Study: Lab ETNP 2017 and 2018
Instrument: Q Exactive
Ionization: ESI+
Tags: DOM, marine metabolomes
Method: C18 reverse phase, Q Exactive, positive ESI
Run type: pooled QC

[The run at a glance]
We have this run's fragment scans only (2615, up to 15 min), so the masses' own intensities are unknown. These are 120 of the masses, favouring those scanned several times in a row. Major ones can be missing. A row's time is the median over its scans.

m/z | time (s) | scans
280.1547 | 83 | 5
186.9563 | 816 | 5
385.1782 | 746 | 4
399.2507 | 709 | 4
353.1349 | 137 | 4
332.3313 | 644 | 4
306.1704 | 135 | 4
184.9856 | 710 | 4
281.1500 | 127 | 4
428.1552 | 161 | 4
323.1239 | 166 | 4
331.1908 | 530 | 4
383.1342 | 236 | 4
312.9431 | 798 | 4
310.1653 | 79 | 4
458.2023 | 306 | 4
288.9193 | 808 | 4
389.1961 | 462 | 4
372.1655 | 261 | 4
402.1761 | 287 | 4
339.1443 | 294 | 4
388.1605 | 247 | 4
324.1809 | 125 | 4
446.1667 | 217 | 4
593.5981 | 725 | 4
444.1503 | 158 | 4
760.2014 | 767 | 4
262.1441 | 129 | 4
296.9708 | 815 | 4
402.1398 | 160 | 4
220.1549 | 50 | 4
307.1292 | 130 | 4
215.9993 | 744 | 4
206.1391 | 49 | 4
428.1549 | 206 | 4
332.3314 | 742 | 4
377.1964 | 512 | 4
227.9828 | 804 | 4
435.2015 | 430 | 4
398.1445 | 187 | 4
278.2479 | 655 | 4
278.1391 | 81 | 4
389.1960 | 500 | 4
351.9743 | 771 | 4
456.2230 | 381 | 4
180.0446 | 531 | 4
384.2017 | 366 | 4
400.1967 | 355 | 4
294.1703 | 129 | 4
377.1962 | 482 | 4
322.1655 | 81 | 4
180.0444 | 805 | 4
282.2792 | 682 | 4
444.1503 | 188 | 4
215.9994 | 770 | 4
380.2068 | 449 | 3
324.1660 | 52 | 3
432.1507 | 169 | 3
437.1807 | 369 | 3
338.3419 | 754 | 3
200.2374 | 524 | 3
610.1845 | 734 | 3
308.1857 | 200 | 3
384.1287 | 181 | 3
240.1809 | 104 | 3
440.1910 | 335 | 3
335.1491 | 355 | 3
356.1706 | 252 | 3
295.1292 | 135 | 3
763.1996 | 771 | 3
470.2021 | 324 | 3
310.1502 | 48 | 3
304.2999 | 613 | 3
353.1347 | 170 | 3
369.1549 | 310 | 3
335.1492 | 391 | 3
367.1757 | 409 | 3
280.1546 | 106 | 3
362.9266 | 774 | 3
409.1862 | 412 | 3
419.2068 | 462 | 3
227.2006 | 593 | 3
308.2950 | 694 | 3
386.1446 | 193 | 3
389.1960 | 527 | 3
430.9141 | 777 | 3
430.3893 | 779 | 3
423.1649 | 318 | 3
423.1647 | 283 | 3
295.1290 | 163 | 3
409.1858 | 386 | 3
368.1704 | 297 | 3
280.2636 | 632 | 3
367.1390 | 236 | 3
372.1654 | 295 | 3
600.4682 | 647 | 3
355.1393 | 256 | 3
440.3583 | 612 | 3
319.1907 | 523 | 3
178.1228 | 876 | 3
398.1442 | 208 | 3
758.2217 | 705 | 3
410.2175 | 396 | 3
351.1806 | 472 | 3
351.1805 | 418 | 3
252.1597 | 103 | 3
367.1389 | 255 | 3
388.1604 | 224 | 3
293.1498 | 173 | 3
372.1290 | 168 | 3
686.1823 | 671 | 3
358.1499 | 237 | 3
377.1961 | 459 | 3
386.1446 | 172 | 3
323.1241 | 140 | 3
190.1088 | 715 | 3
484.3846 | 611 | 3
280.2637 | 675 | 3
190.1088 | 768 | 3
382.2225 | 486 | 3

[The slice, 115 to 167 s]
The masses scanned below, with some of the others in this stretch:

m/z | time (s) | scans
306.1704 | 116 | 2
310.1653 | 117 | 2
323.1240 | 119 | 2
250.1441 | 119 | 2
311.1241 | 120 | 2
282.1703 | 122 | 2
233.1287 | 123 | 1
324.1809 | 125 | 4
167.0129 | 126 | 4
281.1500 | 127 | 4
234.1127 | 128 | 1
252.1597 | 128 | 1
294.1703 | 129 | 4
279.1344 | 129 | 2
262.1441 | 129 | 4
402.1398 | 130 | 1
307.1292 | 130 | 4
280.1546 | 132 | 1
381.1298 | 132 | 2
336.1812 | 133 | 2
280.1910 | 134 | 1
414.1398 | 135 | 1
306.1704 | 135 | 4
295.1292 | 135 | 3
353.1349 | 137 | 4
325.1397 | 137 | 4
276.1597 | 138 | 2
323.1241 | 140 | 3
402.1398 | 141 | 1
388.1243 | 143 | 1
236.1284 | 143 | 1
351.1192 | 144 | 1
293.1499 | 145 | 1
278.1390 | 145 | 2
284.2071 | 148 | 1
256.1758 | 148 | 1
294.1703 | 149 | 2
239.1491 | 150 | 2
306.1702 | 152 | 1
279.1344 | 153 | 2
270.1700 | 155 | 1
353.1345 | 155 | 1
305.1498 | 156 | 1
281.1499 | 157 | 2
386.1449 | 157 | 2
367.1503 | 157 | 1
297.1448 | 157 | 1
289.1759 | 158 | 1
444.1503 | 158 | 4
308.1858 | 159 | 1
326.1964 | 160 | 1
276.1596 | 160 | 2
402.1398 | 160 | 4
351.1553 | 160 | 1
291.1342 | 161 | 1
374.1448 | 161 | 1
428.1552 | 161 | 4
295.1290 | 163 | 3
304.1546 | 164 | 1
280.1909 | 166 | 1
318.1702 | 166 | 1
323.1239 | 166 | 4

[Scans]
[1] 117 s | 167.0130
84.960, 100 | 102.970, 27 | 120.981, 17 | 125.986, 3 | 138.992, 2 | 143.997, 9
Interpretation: Likely inorganic or metal-containing ion. Estimated probability 0.80.

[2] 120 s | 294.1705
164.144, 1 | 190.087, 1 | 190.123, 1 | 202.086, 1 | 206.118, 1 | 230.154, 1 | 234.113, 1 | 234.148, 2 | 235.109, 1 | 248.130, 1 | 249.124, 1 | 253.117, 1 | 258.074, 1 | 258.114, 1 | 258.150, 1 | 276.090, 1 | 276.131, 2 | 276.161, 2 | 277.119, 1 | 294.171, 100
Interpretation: Ion formula probably C16H24NO4+.

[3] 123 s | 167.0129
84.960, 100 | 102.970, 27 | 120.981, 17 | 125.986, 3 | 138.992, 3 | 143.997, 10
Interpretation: Likely inorganic or metal-containing ion. Estimated probability 0.80.

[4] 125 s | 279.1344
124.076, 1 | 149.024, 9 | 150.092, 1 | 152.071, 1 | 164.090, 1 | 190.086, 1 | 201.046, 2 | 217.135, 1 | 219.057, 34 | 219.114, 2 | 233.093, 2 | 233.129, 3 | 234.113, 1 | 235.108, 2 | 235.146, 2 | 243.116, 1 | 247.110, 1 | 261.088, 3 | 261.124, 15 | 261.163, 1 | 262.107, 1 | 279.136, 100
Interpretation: Composition C14H19N2O4+; not identified further. This scan alone may not settle the call.

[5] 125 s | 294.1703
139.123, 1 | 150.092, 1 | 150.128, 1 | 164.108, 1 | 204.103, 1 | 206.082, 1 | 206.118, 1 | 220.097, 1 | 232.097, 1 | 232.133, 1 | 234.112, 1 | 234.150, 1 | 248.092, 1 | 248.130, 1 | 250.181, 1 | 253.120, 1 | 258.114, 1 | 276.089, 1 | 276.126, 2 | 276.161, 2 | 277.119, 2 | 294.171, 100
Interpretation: Composition C16H24NO4+; not identified further. This scan alone may not settle the call.

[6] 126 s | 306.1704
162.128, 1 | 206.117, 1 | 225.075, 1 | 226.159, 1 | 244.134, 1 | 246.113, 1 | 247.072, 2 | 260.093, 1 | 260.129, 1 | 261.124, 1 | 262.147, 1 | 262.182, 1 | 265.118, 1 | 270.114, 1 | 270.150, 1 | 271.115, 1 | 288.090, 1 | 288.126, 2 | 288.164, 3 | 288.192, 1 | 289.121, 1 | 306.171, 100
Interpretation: Ion formula probably C17H24NO4+.

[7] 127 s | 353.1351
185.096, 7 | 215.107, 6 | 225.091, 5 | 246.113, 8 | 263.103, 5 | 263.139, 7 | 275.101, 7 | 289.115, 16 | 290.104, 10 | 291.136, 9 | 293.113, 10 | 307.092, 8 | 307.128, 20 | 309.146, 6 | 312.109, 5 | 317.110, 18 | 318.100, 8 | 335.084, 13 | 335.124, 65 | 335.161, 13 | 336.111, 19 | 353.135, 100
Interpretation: Ion formula probably C16H21N2O7+. Estimated probability 0.60.
Peak assignments:
185.096 C13H13O+
215.107 C14H15O2+
225.091 C15H13O2+
246.113 C14H16NO3+
263.103 C13H15N2O4+ (loss of C3H6O3)
263.139 C14H19N2O3+ (loss of C2H2O4)
289.115 C12H19NO7+•
293.113 C14H17N2O5+ (loss of C2H4O2)
307.128 C15H19N2O5+ (loss of CH2O2)
309.146 C15H21N2O5+ (loss of CO2)
312.109 C14H18NO7+ (loss of C2H3N)
335.124 C16H19N2O6+ (loss of H2O)
353.135 C16H21N2O7+ precursor

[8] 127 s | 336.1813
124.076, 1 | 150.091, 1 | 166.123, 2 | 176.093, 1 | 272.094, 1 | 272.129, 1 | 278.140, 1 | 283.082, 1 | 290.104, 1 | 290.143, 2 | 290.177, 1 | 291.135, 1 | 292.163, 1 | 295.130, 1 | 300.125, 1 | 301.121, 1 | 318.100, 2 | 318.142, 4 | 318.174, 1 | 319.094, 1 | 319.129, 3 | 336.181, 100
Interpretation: Ion formula probably C18H26NO5+. This scan alone may not settle the call.

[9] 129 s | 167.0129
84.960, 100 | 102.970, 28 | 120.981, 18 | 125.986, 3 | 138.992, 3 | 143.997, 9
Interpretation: Likely inorganic or metal-containing ion. Estimated probability 0.80.

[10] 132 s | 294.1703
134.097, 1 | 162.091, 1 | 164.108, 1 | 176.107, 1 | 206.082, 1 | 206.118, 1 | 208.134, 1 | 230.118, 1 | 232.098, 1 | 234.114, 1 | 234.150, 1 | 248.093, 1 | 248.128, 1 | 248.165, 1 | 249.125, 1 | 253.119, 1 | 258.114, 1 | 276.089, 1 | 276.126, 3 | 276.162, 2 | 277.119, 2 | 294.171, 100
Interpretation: Ion formula probably C16H24NO4+.

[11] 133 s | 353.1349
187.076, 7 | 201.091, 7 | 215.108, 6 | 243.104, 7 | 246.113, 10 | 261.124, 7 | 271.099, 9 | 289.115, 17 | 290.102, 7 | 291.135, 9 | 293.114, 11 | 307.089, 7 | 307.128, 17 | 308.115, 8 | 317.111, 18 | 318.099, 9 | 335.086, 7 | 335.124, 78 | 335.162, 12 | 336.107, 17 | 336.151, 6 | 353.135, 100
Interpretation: Ion formula probably C16H21N2O7+. Estimated probability 0.60.
Peak assignments:
187.076 C12H11O2+
201.091 C13H13O2+
215.108 C14H15O2+
246.113 C14H16NO3+
261.124 C14H17N2O3+ (loss of C2H4O4)
289.115 C12H19NO7+•
290.102 C15H16NO5+ (loss of CH5NO2)
291.135 C15H19N2O4+ (loss of CH2O3)
293.114 C14H17N2O5+ (loss of C2H4O2)
307.128 C15H19N2O5+ (loss of CH2O2)
335.124 C16H19N2O6+ (loss of H2O)
336.107 C16H18NO7+ (loss of NH3)
353.135 C16H21N2O7+ precursor

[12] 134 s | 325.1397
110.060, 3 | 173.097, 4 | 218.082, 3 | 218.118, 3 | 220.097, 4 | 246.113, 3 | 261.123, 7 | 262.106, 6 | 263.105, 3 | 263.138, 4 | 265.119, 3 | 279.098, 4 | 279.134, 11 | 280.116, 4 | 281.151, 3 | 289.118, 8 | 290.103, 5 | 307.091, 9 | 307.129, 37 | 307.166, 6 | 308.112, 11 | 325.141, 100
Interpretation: Likely formula C15H20N2O6 ([M+H]+, ion C15H21N2O6+). Estimated probability 0.76.
Peak assignments:
110.060 C6H8NO+
173.097 C12H13O+
218.082 C12H12NO3+
218.118 C13H16NO2+
220.097 C12H14NO3+
246.113 C14H16NO3+ (loss of CH5NO3)
261.123 C14H17N2O3+ (loss of CH2O2 + H2O)
263.138 C14H19N2O3+ (loss of CH2O3)
265.119 C13H17N2O4+ (loss of C2H4O2)
279.098 C13H15N2O5+ (loss of C2H6O)
279.134 C14H19N2O4+ (loss of CH2O2)
281.151 C14H21N2O4+ (loss of CO2)
289.118 C15H17N2O4+ (loss of 2 H2O)
290.103 C15H16NO5+ (loss of H2O + NH3)
307.129 C15H19N2O5+ (loss of H2O)
325.141 C15H21N2O6+ precursor

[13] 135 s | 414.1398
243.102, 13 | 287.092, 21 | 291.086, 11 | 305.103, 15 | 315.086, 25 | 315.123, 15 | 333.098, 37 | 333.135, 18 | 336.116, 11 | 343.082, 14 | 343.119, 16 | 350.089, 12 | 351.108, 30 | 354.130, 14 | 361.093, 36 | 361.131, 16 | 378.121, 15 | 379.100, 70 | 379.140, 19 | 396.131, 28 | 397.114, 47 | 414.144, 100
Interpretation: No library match. No confident formula. Precursor loses NH3 to 397.114, H2O to 396.131.

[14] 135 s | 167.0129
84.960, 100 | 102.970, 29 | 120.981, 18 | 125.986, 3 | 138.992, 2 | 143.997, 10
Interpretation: Likely inorganic or metal-containing ion. Estimated probability 0.80.

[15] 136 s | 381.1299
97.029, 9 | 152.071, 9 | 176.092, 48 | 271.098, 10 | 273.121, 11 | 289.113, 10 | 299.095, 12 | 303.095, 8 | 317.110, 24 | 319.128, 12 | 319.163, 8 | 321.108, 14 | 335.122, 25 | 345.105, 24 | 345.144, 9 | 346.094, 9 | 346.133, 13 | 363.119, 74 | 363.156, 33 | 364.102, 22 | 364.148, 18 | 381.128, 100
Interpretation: Ion formula probably C17H21N2O8+. This scan alone may not settle the call.

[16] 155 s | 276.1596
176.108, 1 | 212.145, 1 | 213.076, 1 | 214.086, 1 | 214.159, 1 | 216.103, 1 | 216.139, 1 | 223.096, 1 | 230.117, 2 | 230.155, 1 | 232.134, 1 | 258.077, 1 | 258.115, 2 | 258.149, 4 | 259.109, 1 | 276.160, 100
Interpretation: Composition C16H22NO3+; not identified further. Estimated probability 1.00.
Chance of each structure for C16H21NO3 [M+H]+:
0.12 Annotine, CC12CC34C5CCCN3CC=CC4(O)C1CC5OC2=O
0.04 O=C1CC2=C(CCCN3CCC4=CCC(O)CC423)CO1
0.03 Annotinine, CC1CC23C4CCCN2CC2OC2C13C1CC4OC1=O
0.81 other
Peak assignments:
176.108 C11H14NO+
214.086 C13H12NO2+
214.159 C15H20N+ (loss of CH2O3)
216.103 C13H14NO2+ (loss of C3H8O)
216.139 C14H18NO+ (loss of C2H4O2)
230.117 C14H16NO2+ (loss of C2H6O)
230.155 C15H20NO+ (loss of CH2O2)
232.134 C14H18NO2+ (loss of C2H4O)
258.149 C16H20NO2+ (loss of H2O)
276.160 C16H22NO3+ precursor

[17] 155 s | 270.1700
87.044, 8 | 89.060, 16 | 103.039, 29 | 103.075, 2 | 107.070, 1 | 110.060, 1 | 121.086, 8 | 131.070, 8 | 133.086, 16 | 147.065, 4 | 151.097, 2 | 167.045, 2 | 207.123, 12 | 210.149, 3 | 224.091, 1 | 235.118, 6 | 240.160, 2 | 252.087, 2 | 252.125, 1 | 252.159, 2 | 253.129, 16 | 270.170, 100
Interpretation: Ion formula probably C14H24NO4+. Estimated probability 0.75.
Peak assignments:
87.044 C4H7O2+
103.039 C4H7O3+
103.075 C5H11O2+
107.070 C4H11O3+
110.060 C6H8NO+
121.086 C5H13O3+
131.070 C6H11O3+
147.065 C6H11O4+
151.097 C6H15O4+
210.149 C12H20NO2+ (loss of C2H4O2)
240.160 C13H22NO3+ (loss of CH2O)
252.159 C14H22NO3+ (loss of H2O)
270.170 C14H24NO4+ precursor

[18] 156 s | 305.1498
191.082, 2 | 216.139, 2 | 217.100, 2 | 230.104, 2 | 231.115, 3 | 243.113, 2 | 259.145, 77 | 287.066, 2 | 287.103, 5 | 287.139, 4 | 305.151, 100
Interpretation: Composition C16H21N2O4+; not identified further. Estimated probability 1.00.
Peak assignments:
259.145 C15H19N2O2+ (loss of CH2O2)
287.139 C16H19N2O3+ (loss of H2O)
305.151 C16H21N2O4+ precursor

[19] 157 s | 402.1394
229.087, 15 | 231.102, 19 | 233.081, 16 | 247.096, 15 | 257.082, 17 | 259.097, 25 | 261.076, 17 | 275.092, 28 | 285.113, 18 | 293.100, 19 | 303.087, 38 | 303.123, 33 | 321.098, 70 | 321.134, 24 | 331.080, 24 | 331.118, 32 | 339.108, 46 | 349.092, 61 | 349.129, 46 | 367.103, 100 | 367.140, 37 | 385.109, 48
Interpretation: Likely formula C17H20O10 ([M+NH4]+, ion C17H24NO10+). Estimated probability 0.95.
Peak assignments:
229.087 C14H13O3+
231.102 C14H15O3+
233.081 C13H13O4+
247.096 C14H15O4+
257.082 C15H13O4+
259.097 C15H15O4+
261.076 C14H13O5+
275.092 C15H15O5+
303.087 C16H15O6+
321.098 C16H17O7+
339.108 C16H19O8+ (loss of CH5NO2)
349.092 C17H17O8+ (loss of 2 H2O + NH3)
367.103 C17H19O9+ (loss of H2O + NH3)

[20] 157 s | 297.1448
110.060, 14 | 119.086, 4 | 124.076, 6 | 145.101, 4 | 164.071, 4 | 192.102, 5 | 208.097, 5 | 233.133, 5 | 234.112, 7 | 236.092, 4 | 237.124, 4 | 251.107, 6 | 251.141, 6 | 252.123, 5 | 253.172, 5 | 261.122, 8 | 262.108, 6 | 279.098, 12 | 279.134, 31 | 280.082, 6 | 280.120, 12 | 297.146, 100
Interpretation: Composition C14H21N2O5+; not identified further. Estimated probability 0.99.
Peak assignments:
110.060 C6H8NO+
119.086 C9H11+
124.076 C7H10NO+
145.101 C11H13+
164.071 C9H10NO2+
192.102 C11H14NO2+
208.097 C11H14NO3+ (loss of C3H7NO2)
234.112 C13H16NO3+ (loss of CH5NO2)
236.092 C12H14NO4+ (loss of C2H7NO)
237.124 C12H17N2O3+ (loss of C2H4O2)
252.123 C13H18NO4+ (loss of CH3NO)
262.108 C14H16NO4+ (loss of H2O + NH3)
279.134 C14H19N2O4+ (loss of H2O)
297.146 C14H21N2O5+ precursor

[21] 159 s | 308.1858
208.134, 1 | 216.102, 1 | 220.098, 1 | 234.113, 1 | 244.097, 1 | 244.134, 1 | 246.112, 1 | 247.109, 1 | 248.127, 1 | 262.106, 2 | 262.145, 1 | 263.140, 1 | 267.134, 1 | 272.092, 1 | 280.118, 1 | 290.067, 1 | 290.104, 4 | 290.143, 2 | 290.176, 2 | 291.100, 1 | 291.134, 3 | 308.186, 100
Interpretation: Ion formula probably C17H26NO4+. This scan alone may not settle the call.

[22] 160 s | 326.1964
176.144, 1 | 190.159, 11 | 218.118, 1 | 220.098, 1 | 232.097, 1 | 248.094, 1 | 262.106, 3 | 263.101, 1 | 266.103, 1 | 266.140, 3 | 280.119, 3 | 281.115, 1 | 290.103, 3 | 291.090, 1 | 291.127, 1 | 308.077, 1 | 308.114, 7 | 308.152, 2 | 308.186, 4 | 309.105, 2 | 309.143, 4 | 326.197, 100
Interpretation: Probably not a sample metabolite as such: calcium adduct ion, CaC11H32N3O5+. Estimated probability 0.65.

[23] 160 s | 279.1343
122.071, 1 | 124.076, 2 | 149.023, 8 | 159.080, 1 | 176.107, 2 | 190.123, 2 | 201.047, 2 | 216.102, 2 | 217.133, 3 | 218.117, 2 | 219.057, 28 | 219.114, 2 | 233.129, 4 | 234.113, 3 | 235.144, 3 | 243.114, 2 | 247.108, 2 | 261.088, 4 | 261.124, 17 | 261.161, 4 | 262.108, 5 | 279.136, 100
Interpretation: Composition C14H19N2O4+; not identified further. This scan alone may not settle the call. Estimated probability 0.91.
Peak assignments:
124.076 C7H10NO+
149.023 C8H5O3+
159.080 C11H11O+
176.107 C11H14NO+
190.123 C12H16NO+ (loss of C2H3NO3)
216.102 C13H14NO2+ (loss of CH5NO2)
217.133 C13H17N2O+ (loss of CH2O3)
218.117 C13H16NO2+ (loss of CH3NO2)
233.129 C13H17N2O2+ (loss of CH2O2)
234.113 C13H16NO3+ (loss of CH3NO)
235.144 C13H19N2O2+ (loss of CO2)
243.114 C14H15N2O2+ (loss of 2 H2O)
247.108 C13H15N2O3+ (loss of CH4O)
261.124 C14H17N2O3+ (loss of H2O)
262.108 C14H16NO4+ (loss of NH3)
279.136 C14H19N2O4+ precursor

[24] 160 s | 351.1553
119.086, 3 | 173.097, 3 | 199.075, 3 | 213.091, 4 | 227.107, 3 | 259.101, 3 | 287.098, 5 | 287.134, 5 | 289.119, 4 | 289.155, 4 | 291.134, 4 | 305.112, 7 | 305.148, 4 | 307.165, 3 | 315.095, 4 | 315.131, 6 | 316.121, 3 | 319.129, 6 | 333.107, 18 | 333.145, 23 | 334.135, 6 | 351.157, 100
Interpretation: Ion formula probably C17H23N2O6+. Estimated probability 0.85.
Peak assignments:
119.086 C9H11+
173.097 C12H13O+
199.075 C13H11O2+
213.091 C14H13O2+
227.107 C15H15O2+
289.119 C15H17N2O4+ (loss of C2H6O2)
289.155 C16H21N2O3+ (loss of CH2O3)
291.134 C15H19N2O4+ (loss of C2H4O2)
307.165 C16H23N2O4+ (loss of CO2)
319.129 C16H19N2O5+ (loss of CH4O)
333.145 C17H21N2O5+ (loss of H2O)
351.157 C17H23N2O6+ precursor

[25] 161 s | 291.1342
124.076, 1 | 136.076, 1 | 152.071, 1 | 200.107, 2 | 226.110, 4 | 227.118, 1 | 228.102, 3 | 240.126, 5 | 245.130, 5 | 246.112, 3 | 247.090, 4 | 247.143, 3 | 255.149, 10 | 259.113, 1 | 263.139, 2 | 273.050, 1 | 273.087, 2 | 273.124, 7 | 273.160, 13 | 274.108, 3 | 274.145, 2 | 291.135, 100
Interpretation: Ion formula probably C15H19N2O4+.

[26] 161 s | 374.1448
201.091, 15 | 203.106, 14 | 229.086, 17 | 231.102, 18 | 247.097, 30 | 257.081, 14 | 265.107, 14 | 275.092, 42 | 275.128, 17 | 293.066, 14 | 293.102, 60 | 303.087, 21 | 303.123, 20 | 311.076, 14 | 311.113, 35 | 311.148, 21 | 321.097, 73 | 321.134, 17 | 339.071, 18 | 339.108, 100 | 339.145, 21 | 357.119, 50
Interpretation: Likely formula C16H20O9 ([M+NH4]+, ion C16H24NO9+). Estimated probability 0.96.
Peak assignments:
201.091 C13H13O2+
203.106 C13H15O2+
229.086 C14H13O3+
231.102 C14H15O3+
247.097 C14H15O4+
257.081 C15H13O4+
265.107 C14H17O5+
275.092 C15H15O5+
293.066 C14H13O7+
293.102 C15H17O6+
303.087 C16H15O6+
311.076 C14H15O8+
311.113 C15H19O7+ (loss of CH5NO2)
321.097 C16H17O7+ (loss of 2 H2O + NH3)
339.108 C16H19O8+ (loss of H2O + NH3)
357.119 C16H21O9+ (loss of NH3)

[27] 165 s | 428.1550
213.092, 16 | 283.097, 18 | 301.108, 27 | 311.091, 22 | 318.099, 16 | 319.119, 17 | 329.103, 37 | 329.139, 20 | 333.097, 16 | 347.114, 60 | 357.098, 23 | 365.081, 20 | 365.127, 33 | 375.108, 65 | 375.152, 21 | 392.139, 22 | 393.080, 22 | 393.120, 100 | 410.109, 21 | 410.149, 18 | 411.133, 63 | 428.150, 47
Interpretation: Composition C19H26NO10+; not identified further. Estimated probability 0.99.
Peak assignments:
213.092 C14H13O2+
283.097 C17H15O4+
301.108 C17H17O5+
311.091 C18H15O5+
329.103 C18H17O6+
333.097 C17H17O7+
347.114 C18H19O7+
357.098 C19H17O7+
375.108 C19H19O8+ (loss of 2 H2O + NH3)
375.152 C16H25NO9+•

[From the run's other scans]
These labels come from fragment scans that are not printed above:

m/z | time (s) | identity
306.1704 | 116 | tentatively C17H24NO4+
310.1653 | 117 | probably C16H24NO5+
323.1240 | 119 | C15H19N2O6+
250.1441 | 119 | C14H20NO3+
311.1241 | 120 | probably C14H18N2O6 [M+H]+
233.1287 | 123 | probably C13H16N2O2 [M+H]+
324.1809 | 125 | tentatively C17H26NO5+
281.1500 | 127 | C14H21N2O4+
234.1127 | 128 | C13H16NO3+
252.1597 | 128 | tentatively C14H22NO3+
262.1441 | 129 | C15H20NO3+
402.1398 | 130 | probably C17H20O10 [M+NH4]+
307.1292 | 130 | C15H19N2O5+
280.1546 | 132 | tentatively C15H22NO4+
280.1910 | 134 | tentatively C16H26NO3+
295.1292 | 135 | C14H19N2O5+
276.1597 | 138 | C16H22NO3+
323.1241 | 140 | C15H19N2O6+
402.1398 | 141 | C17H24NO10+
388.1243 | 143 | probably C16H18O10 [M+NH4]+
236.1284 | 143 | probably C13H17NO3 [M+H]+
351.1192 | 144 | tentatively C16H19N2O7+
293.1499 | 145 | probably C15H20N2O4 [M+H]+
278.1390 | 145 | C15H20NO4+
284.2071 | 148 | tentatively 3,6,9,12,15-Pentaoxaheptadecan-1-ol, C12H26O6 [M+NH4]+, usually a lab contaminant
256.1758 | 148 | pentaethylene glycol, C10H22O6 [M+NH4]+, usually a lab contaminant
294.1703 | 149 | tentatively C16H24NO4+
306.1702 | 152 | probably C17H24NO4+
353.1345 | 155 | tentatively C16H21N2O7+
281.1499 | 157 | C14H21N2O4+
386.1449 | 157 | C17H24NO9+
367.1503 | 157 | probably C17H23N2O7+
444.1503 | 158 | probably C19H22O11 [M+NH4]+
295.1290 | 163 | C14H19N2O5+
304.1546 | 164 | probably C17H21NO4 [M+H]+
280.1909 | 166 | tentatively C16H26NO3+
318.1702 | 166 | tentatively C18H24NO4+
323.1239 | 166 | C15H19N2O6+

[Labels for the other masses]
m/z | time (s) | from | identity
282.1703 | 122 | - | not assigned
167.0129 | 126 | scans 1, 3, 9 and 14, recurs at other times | probably an inorganic or metal-containing ion (perhaps background, or a peak's tail)
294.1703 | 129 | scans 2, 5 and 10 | tentatively C16H24NO4+
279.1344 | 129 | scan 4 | probably C14H19N2O4+
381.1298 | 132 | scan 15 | tentatively C17H21N2O8+
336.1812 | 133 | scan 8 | tentatively C18H26NO5+
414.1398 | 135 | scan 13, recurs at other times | not assigned (perhaps background, or a peak's tail)
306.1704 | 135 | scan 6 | tentatively C17H24NO4+
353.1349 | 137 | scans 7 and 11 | tentatively C16H21N2O7+
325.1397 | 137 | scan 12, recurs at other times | probably C15H20N2O6 [M+H]+ (perhaps background, or a peak's tail)
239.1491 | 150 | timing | probably [M+H]+ of the molecule that gives 256.1758 (pentaethylene glycol), usually a lab contaminant
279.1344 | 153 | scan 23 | probably C14H19N2O4+
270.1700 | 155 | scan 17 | tentatively C14H24NO4+
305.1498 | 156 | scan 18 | C16H21N2O4+
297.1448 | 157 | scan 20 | C14H21N2O5+
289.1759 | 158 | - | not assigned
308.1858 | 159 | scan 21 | tentatively C17H26NO4+
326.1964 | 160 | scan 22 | probably a calcium adduct ion
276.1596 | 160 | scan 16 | C16H22NO3+
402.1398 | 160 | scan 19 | probably C17H20O10 [M+NH4]+
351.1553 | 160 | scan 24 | tentatively C17H23N2O6+
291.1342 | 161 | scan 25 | tentatively C15H19N2O4+
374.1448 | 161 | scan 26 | probably C16H20O9 [M+NH4]+
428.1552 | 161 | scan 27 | C19H26NO10+

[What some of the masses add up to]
- At 148 s, 2 masses probably come from one molecule, pentaethylene glycol (C10H22O6), usually a lab contaminant: 256.1758 [M+NH4]+ and 239.1491 [M+H]+.